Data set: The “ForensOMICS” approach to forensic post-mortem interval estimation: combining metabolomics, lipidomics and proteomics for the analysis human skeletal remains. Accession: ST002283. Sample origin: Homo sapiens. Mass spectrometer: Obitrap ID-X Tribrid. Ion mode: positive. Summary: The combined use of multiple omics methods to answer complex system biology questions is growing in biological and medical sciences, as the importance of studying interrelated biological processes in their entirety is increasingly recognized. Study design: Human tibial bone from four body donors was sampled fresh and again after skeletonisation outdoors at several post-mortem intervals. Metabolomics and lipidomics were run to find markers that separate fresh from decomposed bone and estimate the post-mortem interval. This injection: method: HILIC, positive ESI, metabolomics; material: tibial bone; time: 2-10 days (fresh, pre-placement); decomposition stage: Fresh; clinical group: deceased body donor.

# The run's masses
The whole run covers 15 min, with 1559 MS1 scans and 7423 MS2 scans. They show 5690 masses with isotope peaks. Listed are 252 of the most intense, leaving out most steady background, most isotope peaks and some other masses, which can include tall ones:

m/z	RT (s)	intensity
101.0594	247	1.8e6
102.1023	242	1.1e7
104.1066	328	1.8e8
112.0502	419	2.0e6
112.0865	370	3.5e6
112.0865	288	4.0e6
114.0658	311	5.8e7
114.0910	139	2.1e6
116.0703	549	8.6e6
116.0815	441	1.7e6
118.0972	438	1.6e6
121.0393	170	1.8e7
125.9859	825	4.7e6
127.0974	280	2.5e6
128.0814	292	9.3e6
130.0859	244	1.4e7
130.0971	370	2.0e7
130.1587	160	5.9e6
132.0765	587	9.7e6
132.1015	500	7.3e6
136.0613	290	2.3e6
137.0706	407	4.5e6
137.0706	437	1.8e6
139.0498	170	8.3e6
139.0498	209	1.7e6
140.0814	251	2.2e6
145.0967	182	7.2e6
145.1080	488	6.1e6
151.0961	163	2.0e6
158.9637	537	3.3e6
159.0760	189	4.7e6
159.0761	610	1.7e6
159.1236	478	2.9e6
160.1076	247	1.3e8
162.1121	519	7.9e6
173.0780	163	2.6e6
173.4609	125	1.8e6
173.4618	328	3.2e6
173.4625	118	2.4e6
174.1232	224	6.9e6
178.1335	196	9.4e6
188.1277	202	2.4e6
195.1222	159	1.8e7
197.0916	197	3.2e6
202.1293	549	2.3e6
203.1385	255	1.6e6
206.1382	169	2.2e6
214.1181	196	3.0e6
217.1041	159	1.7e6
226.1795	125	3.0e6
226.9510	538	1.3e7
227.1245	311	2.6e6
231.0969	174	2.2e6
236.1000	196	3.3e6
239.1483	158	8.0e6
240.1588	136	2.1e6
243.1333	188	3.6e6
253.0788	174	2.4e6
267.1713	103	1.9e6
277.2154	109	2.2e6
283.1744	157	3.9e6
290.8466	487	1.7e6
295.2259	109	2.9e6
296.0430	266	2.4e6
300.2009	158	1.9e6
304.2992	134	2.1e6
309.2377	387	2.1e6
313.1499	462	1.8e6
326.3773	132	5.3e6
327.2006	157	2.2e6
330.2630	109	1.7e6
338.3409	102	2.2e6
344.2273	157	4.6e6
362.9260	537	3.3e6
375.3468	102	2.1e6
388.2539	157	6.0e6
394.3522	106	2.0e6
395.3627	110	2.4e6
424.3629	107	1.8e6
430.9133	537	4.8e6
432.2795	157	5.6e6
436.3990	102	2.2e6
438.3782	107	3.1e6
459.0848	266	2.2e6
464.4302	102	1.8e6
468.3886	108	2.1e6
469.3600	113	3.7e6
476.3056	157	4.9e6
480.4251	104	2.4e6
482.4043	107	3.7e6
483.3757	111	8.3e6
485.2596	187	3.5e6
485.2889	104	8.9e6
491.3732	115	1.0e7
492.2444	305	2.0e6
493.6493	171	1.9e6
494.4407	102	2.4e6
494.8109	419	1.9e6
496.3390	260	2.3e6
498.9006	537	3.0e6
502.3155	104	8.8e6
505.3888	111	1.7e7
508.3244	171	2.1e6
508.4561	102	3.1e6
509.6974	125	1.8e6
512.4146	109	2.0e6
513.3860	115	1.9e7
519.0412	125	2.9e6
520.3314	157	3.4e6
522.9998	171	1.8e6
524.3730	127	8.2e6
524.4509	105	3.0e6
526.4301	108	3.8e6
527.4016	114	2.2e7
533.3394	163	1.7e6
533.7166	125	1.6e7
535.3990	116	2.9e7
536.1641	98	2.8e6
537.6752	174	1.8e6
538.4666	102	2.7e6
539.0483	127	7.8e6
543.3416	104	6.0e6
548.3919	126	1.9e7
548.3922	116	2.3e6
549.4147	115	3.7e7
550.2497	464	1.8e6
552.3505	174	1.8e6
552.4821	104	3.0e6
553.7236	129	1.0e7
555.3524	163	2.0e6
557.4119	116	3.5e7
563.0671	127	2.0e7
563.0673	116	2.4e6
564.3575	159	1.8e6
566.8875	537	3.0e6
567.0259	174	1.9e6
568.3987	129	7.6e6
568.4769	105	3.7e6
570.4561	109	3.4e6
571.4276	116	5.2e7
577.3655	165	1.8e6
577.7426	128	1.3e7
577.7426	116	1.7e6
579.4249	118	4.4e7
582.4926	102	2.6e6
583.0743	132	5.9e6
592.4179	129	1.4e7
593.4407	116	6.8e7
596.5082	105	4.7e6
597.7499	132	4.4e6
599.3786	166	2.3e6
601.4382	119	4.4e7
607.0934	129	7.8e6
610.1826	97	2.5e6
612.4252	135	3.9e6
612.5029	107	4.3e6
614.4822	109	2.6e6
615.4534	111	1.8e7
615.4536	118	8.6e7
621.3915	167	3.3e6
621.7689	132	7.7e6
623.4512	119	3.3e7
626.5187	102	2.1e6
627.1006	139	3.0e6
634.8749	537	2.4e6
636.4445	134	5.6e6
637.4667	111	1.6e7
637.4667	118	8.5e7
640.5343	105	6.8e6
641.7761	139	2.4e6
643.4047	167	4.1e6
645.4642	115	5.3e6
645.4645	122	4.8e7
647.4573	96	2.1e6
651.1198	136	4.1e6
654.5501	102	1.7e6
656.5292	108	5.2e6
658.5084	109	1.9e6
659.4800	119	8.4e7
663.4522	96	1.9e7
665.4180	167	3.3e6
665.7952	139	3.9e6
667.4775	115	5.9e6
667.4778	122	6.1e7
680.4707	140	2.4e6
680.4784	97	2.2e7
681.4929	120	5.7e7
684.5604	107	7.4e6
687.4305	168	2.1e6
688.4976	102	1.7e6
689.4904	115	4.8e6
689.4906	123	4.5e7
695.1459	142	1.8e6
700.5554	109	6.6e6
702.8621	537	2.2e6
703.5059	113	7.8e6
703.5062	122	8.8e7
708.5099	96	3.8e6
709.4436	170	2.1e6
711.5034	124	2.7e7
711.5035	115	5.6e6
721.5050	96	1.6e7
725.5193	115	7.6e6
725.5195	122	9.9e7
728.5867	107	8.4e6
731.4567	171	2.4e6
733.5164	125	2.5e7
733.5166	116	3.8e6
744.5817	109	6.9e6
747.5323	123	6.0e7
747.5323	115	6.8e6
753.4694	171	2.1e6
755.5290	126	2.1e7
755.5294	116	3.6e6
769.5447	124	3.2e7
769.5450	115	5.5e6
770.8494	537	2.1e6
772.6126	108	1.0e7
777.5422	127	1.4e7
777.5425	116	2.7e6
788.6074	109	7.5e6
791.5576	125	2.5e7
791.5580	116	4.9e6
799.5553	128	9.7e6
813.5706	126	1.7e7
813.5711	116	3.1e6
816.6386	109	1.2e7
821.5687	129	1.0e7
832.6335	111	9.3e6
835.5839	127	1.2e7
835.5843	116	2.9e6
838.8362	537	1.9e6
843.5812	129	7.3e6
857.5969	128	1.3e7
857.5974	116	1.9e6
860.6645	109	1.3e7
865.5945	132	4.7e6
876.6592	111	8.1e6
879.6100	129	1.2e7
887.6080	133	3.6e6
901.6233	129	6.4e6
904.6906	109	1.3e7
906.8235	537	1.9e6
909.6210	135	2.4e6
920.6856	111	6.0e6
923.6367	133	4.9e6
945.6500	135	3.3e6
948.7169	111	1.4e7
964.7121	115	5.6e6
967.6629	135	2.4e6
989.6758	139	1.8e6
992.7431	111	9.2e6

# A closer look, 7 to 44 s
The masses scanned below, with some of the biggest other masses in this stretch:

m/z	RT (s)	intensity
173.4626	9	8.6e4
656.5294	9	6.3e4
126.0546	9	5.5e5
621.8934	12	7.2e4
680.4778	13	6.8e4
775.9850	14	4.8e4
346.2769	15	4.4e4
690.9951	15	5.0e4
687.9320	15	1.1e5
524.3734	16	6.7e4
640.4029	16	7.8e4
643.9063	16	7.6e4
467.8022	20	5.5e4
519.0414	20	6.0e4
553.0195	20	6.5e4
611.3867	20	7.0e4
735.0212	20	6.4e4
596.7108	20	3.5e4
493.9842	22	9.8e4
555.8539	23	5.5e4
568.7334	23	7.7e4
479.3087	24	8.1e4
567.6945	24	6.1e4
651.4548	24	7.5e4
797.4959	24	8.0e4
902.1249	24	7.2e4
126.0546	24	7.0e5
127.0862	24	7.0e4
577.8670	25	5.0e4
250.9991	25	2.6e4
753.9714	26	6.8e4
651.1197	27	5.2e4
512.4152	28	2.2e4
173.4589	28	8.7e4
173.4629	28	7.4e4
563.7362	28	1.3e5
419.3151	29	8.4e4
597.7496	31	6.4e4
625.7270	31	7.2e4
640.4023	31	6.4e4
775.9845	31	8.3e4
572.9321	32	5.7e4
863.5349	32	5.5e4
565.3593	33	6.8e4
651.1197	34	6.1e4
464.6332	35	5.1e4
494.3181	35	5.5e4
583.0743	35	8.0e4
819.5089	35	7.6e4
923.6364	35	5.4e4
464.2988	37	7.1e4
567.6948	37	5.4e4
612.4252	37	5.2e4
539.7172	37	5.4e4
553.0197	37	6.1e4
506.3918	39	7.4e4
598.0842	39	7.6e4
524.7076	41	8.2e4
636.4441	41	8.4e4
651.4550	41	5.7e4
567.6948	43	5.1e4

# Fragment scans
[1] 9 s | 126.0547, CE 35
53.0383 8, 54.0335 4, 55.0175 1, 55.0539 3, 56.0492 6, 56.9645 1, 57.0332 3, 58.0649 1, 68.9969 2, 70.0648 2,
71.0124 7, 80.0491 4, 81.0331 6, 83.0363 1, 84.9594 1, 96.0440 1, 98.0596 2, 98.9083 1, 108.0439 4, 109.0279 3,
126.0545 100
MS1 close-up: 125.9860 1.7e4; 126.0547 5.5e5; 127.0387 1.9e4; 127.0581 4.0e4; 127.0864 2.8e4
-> Ion formula C6H8NO2+; adduct and structure open.
Annotated peaks:
- 53.0383: C4H5+
- 54.0335: C3H4N+
- 55.0175: C3H3O+
- 55.0539: C4H7+
- 56.0492: C3H6N+
- 57.0332: C3H5O+
- 68.9969: C3HO2+
- 70.0648: C4H8N+
- 71.0124: C3H3O2+
- 80.0491: C5H6N+
- 81.0331: C5H5O+
- 96.0440: C5H6NO+
- 98.0596: C5H8NO+
- 108.0439: C6H6NO+
- 109.0279: C6H5O2+
- 126.0545: precursor

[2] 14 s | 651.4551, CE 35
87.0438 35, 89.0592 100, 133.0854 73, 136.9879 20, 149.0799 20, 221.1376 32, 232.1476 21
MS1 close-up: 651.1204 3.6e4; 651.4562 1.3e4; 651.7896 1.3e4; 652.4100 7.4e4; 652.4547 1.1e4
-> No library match. Formula: undetermined. The spectrum may be mixed.

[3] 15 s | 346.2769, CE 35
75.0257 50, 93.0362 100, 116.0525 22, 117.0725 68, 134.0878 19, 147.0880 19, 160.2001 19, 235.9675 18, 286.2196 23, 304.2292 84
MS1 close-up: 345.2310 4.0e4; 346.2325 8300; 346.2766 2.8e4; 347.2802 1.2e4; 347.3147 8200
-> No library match. Tentative formulas, best first: C19H40NO2S+, score 0.13. Neutral losses: C3H6 to 304.2292.

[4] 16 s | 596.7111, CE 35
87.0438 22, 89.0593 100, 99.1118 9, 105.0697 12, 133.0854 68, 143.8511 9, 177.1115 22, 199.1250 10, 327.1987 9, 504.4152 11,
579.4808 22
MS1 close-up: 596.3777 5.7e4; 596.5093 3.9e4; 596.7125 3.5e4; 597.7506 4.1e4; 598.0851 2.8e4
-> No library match. Formula: undetermined. The spectrum may be mixed.

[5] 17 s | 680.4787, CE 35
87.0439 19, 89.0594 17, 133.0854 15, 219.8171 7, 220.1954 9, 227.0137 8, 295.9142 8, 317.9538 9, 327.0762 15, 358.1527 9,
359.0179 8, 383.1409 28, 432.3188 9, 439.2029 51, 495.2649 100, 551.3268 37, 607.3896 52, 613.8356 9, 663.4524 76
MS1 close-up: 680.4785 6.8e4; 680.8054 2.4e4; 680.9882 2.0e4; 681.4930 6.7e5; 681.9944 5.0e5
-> [M+NH4]+ of C42H63O4P; best candidate, uncertain: Tris(2,4-di-tert-butylphenyl)phosphate, CC(C)(C)c1ccc(OP(=O)(Oc2ccc(C(C)(C)C)cc2C(C)(C)C)Oc2ccc(C(C)(C)C)cc2C(C)(C)C)c(C(C)(C)C)c1. Class: Organic phosphoric acids and derivatives.
Annotated peaks:
- 327.0762: C18H16O4P+
- 495.2649: C30H40O4P+
- 551.3268: C34H48O4P+
- 607.3896: C38H56O4P+
- 663.4524: C42H64O4P+
Ranked candidates for C42H63O4P [M+NH4]+:
- Tris(2,4-di-tert-butylphenyl)phosphate, CC(C)(C)c1ccc(OP(=O)(Oc2ccc(C(C)(C)C)cc2C(C)(C)C)Oc2ccc(C(C)(C)C)cc2C(C)(C)C)c(C(C)(C)C)c1: 51%
- other: 49%

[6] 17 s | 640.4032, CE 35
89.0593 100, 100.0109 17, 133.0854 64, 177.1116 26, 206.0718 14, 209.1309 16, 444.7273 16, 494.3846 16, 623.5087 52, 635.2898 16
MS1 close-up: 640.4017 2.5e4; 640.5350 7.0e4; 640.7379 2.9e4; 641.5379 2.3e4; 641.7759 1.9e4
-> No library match. Formula: undetermined. The spectrum may be mixed.

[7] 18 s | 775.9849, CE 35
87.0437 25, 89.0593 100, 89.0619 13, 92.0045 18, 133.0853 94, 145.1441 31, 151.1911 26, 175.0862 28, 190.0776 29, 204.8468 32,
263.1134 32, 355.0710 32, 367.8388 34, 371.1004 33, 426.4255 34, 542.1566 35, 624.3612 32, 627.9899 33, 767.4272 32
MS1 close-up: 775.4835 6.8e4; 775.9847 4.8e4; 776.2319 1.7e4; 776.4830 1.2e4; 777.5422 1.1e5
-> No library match. Formula: undetermined. The spectrum may be mixed.

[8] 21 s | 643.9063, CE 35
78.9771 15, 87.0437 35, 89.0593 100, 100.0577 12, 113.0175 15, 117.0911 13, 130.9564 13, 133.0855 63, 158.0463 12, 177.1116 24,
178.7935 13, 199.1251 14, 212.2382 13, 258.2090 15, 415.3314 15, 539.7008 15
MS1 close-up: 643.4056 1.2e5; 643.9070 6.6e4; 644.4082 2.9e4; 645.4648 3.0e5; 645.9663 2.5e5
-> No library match. Formula: undetermined. The spectrum may be mixed.

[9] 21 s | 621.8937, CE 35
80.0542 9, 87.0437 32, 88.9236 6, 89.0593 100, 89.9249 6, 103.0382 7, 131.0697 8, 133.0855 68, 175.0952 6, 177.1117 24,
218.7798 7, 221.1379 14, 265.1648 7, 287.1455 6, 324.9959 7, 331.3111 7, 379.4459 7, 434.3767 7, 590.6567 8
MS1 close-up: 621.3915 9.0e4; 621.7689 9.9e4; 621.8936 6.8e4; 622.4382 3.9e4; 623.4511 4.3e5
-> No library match. Formula: undetermined. The spectrum may be mixed.

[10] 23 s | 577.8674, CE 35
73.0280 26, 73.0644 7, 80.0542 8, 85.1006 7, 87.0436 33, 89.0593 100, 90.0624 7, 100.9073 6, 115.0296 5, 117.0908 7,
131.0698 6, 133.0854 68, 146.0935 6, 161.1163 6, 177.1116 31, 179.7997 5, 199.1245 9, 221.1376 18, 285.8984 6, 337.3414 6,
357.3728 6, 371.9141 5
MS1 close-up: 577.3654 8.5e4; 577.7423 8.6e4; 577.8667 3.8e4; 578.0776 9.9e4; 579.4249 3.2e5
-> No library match. Formula: undetermined. The spectrum may be mixed.

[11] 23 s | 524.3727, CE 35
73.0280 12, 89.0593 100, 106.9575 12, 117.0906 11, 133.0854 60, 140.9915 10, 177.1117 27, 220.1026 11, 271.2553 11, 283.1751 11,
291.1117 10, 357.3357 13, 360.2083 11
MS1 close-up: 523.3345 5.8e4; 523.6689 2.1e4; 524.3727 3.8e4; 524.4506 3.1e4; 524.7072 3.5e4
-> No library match. Formula: undetermined. The spectrum may be mixed.

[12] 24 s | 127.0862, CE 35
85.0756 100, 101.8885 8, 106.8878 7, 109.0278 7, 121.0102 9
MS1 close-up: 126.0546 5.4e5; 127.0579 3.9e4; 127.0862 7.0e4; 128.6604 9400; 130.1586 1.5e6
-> C6H11N2O+; most likely C6H10N2O as [M+H]+. No structure assigned.
Annotated peaks:
- 85.0756: C4H9N2+

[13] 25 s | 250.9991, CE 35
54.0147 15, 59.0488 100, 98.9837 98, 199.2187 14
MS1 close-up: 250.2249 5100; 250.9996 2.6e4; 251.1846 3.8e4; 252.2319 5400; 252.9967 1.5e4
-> [M+H]+ of C6H13Cl2O4P; best candidate, uncertain: Bis-(1-chloro-2-propyl) phosphate, CC(CCl)OP(=O)(O)OC(C)CCl. This scan alone may not settle the call. The spectrum may be mixed.
Annotated peaks:
- 59.0488: C3H7O+
Ranked candidates for C6H13Cl2O4P [M+H]+:
- Bis-(1-chloro-2-propyl) phosphate, CC(CCl)OP(=O)(O)OC(C)CCl: 66%
- other: 34%

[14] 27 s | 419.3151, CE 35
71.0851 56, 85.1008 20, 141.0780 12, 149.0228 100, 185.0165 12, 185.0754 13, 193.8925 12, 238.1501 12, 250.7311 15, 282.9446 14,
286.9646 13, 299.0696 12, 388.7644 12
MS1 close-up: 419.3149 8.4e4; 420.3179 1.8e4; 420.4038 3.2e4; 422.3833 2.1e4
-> C26H43O4+; most likely C26H42O4 as [M+H]+. No structure assigned. Class: Benzene and substituted derivatives.
Annotated peaks:
- 71.0851: C5H11+
- 85.1008: C6H13+
- 149.0228: C8H5O3+
Ranked candidates for C26H42O4 [M+H]+:
- Diisononyl phthalate, CC(C)CCCCCCOC(=O)c1ccccc1C(=O)OCCCCCCC(C)C: 18%
- Octyl decyl phthalate, CCCCCCCCCCOC(=O)c1ccccc1C(=O)OCCCCCCCC: 6%
- Maxacalcitol, C=C1C(=CC=C2CCCC3(C)C2CCC3C(C)OCCC(C)(C)O)CC(O)CC1O: 6%
- Dinonyl phthalate, CCCCCCCCCOC(=O)c1ccccc1C(=O)OCCCCCCCCC: 3%
- CC(C)CCCCCCCCCCCOC(=O)c1ccccc1C(=O)OCC(C)C: 3%
- other: 64%

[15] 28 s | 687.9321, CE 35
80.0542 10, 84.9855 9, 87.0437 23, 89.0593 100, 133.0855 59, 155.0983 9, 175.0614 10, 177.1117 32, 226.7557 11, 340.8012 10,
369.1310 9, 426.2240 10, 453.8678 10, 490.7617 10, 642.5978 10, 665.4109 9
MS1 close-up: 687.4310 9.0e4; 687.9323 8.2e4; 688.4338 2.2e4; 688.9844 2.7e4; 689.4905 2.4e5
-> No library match. Formula: undetermined. The spectrum may be mixed.

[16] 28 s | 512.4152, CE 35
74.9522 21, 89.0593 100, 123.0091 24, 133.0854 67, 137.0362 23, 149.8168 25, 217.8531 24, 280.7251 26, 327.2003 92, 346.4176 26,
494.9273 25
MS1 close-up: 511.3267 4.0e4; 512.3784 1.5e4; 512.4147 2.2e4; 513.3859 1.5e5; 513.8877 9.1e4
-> Tentatively Dodecylheptaglycol, CCCCCCCCCCCCOCCOCCOCCOCCOCCOCCOCCO or a related isomer (C26H54O8, [M+NH4]+). Class: Organooxygen compounds. This scan alone may not settle the call. The spectrum may be mixed.
Annotated peaks:
- 89.0593: C4H9O2+
- 133.0854: C6H13O3+
- 327.2003: C14H31O8+

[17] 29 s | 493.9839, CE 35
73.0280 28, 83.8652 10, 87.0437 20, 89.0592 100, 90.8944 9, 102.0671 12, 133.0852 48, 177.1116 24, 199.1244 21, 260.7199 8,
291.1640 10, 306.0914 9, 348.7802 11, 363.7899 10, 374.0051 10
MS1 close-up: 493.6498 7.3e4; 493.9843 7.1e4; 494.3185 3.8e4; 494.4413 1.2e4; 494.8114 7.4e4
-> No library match. Formula: undetermined. The spectrum may be mixed.

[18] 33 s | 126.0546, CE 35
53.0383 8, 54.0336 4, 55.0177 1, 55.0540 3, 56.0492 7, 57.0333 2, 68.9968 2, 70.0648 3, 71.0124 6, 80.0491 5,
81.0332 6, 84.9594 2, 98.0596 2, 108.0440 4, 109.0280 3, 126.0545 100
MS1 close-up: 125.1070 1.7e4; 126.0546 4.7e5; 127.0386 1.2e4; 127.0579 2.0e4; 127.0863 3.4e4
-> Ion formula C6H8NO2+; adduct and structure open.
Annotated peaks:
- 53.0383: C4H5+
- 54.0336: C3H4N+
- 55.0177: C3H3O+
- 55.0540: C4H7+
- 56.0492: C3H6N+
- 57.0333: C3H5O+
- 68.9968: C3HO2+
- 70.0648: C4H8N+
- 71.0124: C3H3O2+
- 80.0491: C5H6N+
- 81.0332: C5H5O+
- 98.0596: C5H8NO+
- 108.0440: C6H6NO+
- 109.0280: C6H5O2+
- 126.0545: precursor

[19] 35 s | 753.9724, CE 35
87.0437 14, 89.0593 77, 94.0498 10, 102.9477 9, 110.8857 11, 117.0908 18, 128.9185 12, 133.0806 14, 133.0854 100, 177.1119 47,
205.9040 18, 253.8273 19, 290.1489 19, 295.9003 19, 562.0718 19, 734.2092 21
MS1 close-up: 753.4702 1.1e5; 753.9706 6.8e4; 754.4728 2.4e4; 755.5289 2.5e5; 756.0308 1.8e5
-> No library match. Formula: undetermined. The spectrum may be mixed.

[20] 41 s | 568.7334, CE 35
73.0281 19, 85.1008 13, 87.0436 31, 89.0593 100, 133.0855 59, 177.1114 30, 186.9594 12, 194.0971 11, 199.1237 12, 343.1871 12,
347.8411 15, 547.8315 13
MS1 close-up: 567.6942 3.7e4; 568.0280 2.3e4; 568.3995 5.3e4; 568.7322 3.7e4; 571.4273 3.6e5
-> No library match. Formula: undetermined. The spectrum may be mixed.

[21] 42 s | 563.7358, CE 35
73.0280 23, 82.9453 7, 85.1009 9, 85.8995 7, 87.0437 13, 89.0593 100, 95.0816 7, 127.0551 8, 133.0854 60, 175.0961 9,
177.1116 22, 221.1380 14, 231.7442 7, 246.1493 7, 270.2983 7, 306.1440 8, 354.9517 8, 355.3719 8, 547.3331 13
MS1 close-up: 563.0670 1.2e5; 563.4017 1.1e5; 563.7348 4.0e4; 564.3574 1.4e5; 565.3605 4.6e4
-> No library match. Formula: undetermined. The spectrum may be mixed.

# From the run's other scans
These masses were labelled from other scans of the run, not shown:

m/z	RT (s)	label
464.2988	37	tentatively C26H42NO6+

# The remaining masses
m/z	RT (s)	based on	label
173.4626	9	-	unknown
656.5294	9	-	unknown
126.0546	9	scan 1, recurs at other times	C6H8NO2+ (perhaps background, or a peak's tail)
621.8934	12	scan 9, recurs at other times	unknown (perhaps background, or a peak's tail)
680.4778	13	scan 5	tentatively Tris(2,4-di-tert-butylphenyl)phosphate, C42H63O4P [M+NH4]+, usually a lab contaminant
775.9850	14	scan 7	unknown
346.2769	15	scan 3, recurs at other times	unknown (perhaps background, or a peak's tail)
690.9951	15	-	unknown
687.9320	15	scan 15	unknown
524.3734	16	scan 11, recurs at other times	unknown (perhaps background, or a peak's tail)
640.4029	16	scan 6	unknown
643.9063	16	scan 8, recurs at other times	unknown (perhaps background, or a peak's tail)
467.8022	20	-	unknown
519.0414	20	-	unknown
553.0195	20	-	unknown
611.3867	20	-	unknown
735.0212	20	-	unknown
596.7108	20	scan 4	unknown
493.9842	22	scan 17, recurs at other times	unknown (perhaps background, or a peak's tail)
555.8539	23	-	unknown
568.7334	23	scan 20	unknown
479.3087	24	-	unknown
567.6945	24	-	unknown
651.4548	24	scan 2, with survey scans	probably an isotope peak of 651.1197
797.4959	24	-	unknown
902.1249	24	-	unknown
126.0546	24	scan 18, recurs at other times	C6H8NO2+ (perhaps background, or a peak's tail)
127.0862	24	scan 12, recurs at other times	probably C6H10N2O [M+H]+ (perhaps background, or a peak's tail)
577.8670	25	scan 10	unknown
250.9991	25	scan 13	tentatively Bis-(1-chloro-2-propyl) phosphate, C6H13Cl2O4P [M+H]+ (the spectrum may be mixed), usually a lab contaminant
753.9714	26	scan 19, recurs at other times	unknown (perhaps background, or a peak's tail)
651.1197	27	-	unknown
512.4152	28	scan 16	tentatively Dodecylheptaglycol or an isomer, C26H54O8 [M+NH4]+ (the spectrum may be mixed), usually a lab contaminant
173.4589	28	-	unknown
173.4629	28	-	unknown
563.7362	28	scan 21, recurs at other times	unknown (perhaps background, or a peak's tail)
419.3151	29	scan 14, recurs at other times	probably C26H42O4 [M+H]+ (perhaps background, or a peak's tail)
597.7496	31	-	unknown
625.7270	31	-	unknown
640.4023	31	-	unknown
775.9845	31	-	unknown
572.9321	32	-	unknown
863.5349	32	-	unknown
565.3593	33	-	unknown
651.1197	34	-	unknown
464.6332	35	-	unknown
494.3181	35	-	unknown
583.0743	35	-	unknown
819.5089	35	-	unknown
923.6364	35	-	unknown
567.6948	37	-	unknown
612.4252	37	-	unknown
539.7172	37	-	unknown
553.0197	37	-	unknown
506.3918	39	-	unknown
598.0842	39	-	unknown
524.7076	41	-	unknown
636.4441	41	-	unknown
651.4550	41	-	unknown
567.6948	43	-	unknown